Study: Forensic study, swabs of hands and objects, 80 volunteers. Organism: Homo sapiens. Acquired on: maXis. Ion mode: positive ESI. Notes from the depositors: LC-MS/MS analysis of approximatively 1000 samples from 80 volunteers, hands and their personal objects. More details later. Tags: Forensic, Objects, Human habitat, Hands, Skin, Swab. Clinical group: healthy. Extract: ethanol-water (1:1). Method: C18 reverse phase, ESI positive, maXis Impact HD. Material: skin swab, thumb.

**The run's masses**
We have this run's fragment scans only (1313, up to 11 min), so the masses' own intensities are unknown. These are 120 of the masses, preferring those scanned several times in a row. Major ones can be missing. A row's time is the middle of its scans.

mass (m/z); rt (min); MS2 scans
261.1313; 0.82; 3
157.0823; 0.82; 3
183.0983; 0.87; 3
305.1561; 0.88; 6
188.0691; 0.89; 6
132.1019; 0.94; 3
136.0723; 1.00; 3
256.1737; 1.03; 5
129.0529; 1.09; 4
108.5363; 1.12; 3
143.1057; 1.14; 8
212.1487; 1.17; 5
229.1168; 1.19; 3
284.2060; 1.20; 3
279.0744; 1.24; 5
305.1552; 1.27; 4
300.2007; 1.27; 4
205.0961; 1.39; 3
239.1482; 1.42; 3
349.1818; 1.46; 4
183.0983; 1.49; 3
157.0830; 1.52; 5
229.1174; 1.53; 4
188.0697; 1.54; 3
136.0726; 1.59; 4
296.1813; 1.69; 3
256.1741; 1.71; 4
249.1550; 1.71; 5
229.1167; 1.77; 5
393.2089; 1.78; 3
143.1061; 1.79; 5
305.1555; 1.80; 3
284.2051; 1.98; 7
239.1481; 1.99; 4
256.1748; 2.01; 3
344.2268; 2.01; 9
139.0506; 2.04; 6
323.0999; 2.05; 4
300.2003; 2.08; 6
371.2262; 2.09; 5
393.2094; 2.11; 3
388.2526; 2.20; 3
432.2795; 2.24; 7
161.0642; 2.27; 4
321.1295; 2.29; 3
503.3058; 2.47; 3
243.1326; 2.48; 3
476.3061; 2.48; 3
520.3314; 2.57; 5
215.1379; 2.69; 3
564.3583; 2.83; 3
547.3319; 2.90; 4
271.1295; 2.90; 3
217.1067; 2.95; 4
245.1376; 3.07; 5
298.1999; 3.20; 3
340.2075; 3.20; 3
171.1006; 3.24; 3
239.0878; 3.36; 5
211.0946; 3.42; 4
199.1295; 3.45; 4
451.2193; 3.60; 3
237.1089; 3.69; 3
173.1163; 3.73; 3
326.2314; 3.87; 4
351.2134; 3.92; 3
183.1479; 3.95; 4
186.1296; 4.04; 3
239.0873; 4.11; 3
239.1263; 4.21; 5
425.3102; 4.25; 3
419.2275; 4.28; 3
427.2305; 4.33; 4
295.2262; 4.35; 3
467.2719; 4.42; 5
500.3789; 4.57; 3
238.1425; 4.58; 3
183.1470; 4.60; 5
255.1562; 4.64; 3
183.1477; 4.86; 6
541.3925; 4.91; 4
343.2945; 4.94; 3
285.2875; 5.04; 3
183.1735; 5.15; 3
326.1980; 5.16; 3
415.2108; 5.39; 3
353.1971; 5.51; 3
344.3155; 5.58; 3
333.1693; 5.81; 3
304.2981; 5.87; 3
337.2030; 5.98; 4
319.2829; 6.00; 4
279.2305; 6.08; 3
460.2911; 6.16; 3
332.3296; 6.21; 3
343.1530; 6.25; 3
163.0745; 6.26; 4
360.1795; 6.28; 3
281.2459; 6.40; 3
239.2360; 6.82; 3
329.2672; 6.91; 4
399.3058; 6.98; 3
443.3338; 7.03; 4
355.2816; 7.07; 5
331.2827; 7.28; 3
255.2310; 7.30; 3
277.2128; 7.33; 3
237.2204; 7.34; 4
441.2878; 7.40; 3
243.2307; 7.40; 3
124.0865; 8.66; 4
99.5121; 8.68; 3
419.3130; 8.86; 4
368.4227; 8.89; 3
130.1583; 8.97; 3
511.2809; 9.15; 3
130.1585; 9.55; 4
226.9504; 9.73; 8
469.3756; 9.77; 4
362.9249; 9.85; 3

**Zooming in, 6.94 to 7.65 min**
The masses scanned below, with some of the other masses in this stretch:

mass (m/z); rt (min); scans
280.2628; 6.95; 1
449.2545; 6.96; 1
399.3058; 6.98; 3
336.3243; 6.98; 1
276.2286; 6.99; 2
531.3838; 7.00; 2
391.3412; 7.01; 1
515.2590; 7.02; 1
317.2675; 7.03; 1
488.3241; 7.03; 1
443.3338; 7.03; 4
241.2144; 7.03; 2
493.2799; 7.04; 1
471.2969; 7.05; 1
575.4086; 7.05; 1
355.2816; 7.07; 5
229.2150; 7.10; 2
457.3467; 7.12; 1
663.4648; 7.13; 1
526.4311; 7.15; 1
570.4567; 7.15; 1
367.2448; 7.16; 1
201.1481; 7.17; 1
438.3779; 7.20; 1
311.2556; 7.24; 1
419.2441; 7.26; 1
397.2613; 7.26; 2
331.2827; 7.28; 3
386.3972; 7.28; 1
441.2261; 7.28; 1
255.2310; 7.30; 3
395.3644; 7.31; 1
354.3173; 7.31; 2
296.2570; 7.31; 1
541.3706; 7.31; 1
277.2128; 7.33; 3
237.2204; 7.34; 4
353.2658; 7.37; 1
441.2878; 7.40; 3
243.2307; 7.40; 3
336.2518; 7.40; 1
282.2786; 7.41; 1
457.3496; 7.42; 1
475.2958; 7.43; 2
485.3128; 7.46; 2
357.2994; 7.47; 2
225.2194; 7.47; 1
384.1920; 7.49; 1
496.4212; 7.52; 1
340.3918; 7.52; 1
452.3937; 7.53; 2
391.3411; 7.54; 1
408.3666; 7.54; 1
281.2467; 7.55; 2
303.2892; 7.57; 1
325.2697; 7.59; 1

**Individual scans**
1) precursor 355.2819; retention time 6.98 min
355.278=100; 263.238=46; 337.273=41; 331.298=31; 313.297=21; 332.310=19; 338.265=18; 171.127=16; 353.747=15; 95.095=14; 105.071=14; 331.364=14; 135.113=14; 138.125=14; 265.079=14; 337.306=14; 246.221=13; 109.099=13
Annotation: Neutral losses: H2O to 337.273.

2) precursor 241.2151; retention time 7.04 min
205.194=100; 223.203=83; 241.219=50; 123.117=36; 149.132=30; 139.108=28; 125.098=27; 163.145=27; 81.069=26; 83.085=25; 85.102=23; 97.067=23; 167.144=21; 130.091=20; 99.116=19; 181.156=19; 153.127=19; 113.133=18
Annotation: Ion formula probably C15H29O2+. This scan alone may not settle the call.

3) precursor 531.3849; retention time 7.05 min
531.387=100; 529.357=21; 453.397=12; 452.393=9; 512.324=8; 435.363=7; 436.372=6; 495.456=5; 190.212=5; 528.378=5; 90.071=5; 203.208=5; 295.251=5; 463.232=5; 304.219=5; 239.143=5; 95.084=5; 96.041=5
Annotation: Ion formula probably C27H56NaO8+. Another ion of the same compound would help confirm this.

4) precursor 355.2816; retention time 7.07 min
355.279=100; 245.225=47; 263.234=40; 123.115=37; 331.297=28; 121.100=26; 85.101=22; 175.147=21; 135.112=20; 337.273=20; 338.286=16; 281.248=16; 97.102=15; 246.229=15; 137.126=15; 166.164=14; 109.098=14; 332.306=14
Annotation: Neutral losses: H2O to 337.273. Low-mass fragments fit 85.101 C6H13+.

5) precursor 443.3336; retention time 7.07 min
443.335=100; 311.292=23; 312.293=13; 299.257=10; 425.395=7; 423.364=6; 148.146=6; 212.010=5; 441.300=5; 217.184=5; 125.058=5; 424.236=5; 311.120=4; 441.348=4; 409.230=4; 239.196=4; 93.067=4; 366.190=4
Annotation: Ion formula C23H48NaO6+; adduct and structure open. Another ion of the same compound would help confirm this.

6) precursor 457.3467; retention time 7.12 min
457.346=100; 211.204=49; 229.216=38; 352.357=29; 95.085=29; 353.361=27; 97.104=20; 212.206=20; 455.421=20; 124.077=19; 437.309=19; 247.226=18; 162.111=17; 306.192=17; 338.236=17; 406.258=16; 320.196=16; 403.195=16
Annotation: Low-mass fragments fit 95.085 C7H11+.

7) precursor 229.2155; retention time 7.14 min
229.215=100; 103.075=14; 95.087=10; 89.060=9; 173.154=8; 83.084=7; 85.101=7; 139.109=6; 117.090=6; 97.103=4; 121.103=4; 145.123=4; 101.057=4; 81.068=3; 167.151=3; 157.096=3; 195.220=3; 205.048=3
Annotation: Ion formula C14H29O2+; adduct and structure open.

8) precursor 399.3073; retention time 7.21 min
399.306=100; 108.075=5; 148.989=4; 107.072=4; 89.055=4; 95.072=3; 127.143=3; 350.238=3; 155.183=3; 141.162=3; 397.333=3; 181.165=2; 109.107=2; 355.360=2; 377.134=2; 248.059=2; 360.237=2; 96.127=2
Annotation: Ion formula C21H44NaO5+; adduct and structure open. Another ion of the same compound would help confirm this.

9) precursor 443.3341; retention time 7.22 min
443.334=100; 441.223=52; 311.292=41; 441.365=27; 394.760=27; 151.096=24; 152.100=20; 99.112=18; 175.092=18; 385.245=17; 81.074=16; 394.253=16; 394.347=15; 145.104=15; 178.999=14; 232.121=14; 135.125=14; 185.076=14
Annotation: Ion formula probably C23H48NaO6+. Another ion of the same compound would help confirm this. Some main peaks are unassigned, so the spectrum may be mixed.

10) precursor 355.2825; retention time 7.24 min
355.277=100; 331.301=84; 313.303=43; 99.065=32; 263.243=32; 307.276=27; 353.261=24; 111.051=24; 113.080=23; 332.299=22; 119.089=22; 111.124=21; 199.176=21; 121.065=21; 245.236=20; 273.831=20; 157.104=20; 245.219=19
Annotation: Low-mass fragments fit 99.065 C3H7N4+.

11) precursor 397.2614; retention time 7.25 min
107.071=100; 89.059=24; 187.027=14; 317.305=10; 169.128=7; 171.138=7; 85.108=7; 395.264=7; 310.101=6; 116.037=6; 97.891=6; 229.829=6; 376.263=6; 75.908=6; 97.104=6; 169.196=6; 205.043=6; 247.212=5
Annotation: Ion formula probably C19H41O6S+. This scan alone may not settle the call.
Peak formulas, by exact mass:
  89.059: C4H9O2+
  107.071: C4H11O3+
  169.196: C12H25+
  171.138: C10H19O2+
  187.027: C4H11O6S+
  317.305: C19H41O3+ (loss of SO3)
Structure candidates for C19H40O6S [M+H]+, most likely first:
  CCCCCCCCCCCC(CCS(=O)(=O)O)COCCOCCO, p=15%
  CCCCCCC(CCCC)COCCOCCOCCCS(=O)(=O)O, p=7%
  2-[2-(2-dodecoxyethoxy)ethoxy]ethyl methanesulfonate, CCCCCCCCCCCCOCCOCCOCCOS(C)(=O)=O, p=6%
  2-(2-pentadecoxyethoxy)ethyl hydrogen sulfate, CCCCCCCCCCCCCCCOCCOCCOS(=O)(=O)O, p=4%
  other, p=68%

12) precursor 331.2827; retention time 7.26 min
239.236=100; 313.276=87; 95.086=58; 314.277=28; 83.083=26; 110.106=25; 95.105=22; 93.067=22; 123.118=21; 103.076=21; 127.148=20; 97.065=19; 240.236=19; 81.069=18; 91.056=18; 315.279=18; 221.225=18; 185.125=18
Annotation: Ion formula C19H39O4+; adduct and structure open.

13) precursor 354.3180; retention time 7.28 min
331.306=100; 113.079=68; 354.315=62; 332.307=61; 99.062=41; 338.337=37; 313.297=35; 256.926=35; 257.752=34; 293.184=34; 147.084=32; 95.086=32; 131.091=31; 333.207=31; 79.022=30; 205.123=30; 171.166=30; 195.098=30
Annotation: Low-mass fragments fit 95.086 C7H11+.

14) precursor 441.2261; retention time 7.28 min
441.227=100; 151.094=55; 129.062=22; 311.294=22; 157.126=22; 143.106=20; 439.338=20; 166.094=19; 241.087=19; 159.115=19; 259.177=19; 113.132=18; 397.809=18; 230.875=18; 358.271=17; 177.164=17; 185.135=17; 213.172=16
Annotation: Low-mass fragments fit 113.132 C8H17+.

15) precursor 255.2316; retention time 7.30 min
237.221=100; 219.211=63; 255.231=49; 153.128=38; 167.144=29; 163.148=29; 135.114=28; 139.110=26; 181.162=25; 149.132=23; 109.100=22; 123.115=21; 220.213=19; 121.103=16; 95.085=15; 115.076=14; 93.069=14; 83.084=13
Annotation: Ion formula C16H31O2+; adduct and structure open.
Peak formulas, by exact mass:
  93.069: C7H9+
  95.085: C7H11+
  109.100: C8H13+
  115.076: C6H11O2+
  139.110: C9H15O+
  153.128: C10H17O+
  219.211: C16H27+ (loss of 2 H2O)
  237.221: C16H29O+ (loss of H2O)
  255.231: C16H31O2+ (precursor)

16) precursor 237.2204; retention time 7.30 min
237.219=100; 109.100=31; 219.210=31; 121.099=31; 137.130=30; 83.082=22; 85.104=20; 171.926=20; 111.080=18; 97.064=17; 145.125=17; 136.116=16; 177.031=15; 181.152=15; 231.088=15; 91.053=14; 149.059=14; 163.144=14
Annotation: Ion formula C16H29O+; adduct and structure open. Some main peaks are unassigned, so the spectrum may be mixed.

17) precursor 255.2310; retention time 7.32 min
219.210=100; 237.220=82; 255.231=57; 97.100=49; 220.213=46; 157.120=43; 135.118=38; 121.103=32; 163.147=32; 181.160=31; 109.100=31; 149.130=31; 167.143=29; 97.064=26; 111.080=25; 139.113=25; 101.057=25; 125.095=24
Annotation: Ion formula C16H31O2+; adduct and structure open.

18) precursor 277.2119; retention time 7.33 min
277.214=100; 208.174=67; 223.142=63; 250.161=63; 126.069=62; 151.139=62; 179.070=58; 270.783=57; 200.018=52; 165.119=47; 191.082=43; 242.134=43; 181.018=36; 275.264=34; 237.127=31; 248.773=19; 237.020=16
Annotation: Ion formula C16H30NaO2+; adduct and structure open. Another ion of the same compound would help confirm this. Some main peaks are unassigned, so the spectrum may be mixed.

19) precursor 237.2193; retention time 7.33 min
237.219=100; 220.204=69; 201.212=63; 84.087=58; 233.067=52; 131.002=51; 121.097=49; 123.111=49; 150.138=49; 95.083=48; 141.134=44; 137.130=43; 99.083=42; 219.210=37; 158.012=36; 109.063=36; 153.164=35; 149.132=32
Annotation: Ion formula probably C16H29O+. This scan alone may not settle the call. Some main peaks are unassigned, so the spectrum may be mixed.

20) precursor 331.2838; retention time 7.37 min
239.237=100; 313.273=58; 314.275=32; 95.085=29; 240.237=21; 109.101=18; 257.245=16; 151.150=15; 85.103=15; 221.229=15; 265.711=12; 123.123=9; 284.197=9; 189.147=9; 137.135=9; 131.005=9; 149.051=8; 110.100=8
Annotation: Ion formula C19H39O4+; adduct and structure open.
Peak formulas, by exact mass:
  95.085: C7H11+
  109.101: C8H13+
  189.147: C10H21O3+
  239.237: C16H31O+ (loss of C3H8O3)
  257.245: C16H33O2+ (loss of C3H6O2)
  313.273: C19H37O3+ (loss of H2O)

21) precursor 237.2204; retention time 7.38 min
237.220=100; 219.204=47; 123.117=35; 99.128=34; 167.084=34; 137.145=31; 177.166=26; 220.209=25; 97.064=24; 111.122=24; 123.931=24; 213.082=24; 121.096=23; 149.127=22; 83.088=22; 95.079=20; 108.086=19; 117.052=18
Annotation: Likely formula C16H28O ([M+H]+, ion C16H29O+). Some main peaks are unassigned, so the spectrum may be mixed.

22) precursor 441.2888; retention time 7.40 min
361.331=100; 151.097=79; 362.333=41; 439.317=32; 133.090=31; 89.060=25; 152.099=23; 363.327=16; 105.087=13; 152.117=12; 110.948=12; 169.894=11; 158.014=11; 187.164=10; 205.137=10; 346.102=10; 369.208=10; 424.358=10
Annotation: Ion formula probably C21H45O7S+. This scan alone may not settle the call. Some main peaks are unassigned, so the spectrum may be mixed.

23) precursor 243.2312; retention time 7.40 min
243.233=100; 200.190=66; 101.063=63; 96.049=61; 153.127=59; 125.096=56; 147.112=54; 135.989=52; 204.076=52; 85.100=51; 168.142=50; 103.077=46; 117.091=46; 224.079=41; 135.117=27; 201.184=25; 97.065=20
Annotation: Likely formula C15H30O2 ([M+H]+, ion C15H31O2+). Some main peaks are unassigned, so the spectrum may be mixed.

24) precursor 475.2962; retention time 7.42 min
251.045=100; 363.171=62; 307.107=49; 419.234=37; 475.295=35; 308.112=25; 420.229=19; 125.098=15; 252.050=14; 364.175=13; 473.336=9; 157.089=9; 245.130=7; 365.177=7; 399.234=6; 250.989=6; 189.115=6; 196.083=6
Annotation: Ion formula probably C28H44O4P+. Class: Organic phosphoric acids and derivatives.
Peak formulas, by exact mass:
  251.045: C12H12O4P+
  307.107: C16H20O4P+
  363.171: C20H28O4P+
  419.234: C24H36O4P+ (loss of C4H8)
  475.295: C28H44O4P+ (precursor)
Structure candidates for C28H43O4P [M+H]+, most likely first:
  CC(C)(C)CC(C)(C)c1ccc(OP(=O)(O)Oc2ccc(C(C)(C)CC(C)(C)C)cc2)cc1, p=20%
  bis(4-tert-butylphenyl) 2-ethylhexyl phosphate, CCCCC(CC)COP(=O)(Oc1ccc(C(C)(C)C)cc1)Oc1ccc(C(C)(C)C)cc1, p=12%
  bis(2,4-ditert-butylphenyl) hydrogen phosphate, CC(C)(C)c1ccc(OP(=O)(O)Oc2ccc(C(C)(C)C)cc2C(C)(C)C)c(C(C)(C)C)c1, p=5%
  bis(4-octylphenyl) hydrogen phosphate, CCCCCCCCc1ccc(OP(=O)(O)Oc2ccc(CCCCCCCC)cc2)cc1, p=3%
  other, p=60%

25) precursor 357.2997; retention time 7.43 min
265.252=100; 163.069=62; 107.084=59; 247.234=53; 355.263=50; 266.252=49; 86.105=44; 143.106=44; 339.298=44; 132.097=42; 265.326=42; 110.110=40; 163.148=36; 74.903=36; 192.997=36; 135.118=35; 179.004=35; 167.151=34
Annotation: Ion formula probably C21H41O4+. Some main peaks are unassigned, so the spectrum may be mixed.

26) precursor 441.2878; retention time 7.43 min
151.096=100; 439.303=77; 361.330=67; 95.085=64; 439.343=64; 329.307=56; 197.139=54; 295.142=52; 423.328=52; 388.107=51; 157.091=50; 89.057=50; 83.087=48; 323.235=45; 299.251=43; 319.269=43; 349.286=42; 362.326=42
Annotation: Ion formula probably C21H45O7S+. This scan alone may not settle the call. Some main peaks are unassigned, so the spectrum may be mixed.

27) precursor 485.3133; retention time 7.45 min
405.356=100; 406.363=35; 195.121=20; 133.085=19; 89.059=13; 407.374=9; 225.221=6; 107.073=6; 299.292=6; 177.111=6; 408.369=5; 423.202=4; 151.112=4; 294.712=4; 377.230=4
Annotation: Likely formula C23H48O8S ([M+H]+, ion C23H49O8S+). Class: Organic sulfuric acids and derivatives.
Peak formulas, by exact mass:
  89.059: C4H9O2+
  133.085: C6H13O3+
  151.112: C10H15O+
  177.111: C8H17O4+
  195.121: C8H19O5+
  225.221: C15H29O+
  299.292: C19H39O2+
  405.356: C23H49O5+ (loss of SO3)
Structure candidates for C23H48O8S [M+H]+, most likely first:
  CCCCCCCCCCCCCCCOCCOCCOCCOCCOS(=O)(=O)O, p=52%
  other, p=48%

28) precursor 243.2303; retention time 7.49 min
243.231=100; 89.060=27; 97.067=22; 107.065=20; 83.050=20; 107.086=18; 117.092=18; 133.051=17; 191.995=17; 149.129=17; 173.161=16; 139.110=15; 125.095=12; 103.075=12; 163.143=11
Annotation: Likely formula C15H30O2 ([M+H]+, ion C15H31O2+).

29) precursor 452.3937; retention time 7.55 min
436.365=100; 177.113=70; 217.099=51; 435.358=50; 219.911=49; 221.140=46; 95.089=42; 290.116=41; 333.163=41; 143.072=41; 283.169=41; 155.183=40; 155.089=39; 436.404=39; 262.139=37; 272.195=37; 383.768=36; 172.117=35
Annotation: Ion formula C24H54NO6+; adduct and structure open. This scan alone may not settle the call. Some main peaks are unassigned, so the spectrum may be mixed.

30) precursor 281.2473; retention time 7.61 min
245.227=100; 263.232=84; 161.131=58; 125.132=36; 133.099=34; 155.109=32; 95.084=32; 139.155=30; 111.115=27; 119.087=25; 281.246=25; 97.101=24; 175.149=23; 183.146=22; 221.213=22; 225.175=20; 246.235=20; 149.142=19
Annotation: Ion formula C18H33O2+; adduct and structure open. Some main peaks are unassigned, so the spectrum may be mixed.

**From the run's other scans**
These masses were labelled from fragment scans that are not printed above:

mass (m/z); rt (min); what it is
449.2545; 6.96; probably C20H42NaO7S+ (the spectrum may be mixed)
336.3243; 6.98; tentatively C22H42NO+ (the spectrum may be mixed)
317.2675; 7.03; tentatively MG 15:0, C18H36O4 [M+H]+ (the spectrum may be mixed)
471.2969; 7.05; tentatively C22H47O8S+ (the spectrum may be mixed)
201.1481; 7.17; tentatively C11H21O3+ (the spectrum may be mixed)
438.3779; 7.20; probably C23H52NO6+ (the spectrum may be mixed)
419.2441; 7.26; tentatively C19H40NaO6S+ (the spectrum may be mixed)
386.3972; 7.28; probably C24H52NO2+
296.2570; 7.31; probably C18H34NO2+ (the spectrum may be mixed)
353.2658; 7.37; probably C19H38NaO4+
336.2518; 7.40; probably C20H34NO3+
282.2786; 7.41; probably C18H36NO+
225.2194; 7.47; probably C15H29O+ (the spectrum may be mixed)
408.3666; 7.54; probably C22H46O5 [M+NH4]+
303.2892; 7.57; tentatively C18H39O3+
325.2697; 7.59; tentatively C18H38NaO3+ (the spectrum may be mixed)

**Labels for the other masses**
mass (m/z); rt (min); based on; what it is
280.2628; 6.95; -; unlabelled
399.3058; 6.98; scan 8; probably C21H44NaO5+, in a PEG-type series, so probably a contaminant
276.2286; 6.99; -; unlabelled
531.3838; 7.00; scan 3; tentatively C27H56NaO8+, in a PEG-type series, so probably a contaminant
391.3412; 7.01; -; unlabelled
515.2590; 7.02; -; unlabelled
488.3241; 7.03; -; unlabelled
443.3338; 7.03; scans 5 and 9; probably C23H48NaO6+, in a PEG-type series, so probably a contaminant
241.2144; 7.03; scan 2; tentatively C15H29O2+
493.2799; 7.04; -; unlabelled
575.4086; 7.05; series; likely an ethoxylated polymer, one of a series with steps of C2H4O
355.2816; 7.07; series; likely an ethoxylated polymer, one of a series with steps of C2H4O
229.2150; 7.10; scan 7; probably C14H29O2+
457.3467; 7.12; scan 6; unlabelled
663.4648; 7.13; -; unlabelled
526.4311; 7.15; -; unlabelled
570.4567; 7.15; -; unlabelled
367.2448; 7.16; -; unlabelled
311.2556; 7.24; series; likely an ethoxylated polymer, one of a series with steps of C2H4O
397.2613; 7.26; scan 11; tentatively C19H41O6S+
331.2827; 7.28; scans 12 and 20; probably C19H39O4+
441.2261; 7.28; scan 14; unlabelled
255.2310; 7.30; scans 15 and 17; C16H31O2+
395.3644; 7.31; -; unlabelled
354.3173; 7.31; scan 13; unlabelled
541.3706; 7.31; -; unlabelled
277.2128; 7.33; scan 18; probably C16H30NaO2+ (the spectrum may be mixed)
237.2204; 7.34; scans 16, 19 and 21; probably C16H28O [M+H]+ (the spectrum may be mixed)
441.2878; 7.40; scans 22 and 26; tentatively C21H45O7S+ (the spectrum may be mixed)
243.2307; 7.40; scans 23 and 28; probably C15H30O2 [M+H]+ (the spectrum may be mixed)
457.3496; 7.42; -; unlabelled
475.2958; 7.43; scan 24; tentatively C28H44O4P+
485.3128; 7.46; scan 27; probably C23H48O8S [M+H]+
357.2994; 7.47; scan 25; tentatively C21H41O4+ (the spectrum may be mixed)
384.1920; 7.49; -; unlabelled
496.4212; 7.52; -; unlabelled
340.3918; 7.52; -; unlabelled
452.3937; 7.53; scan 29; probably C24H54NO6+ (the spectrum may be mixed)
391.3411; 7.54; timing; probably [M+H]+ of the molecule that gives 408.3666 (C22H46O5)
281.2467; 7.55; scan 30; probably C18H33O2+ (the spectrum may be mixed)

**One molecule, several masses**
- At 7.54 min, 2 masses probably come from one molecule, C22H46O5: 408.3666 [M+NH4]+ and 391.3411 [M+H]+.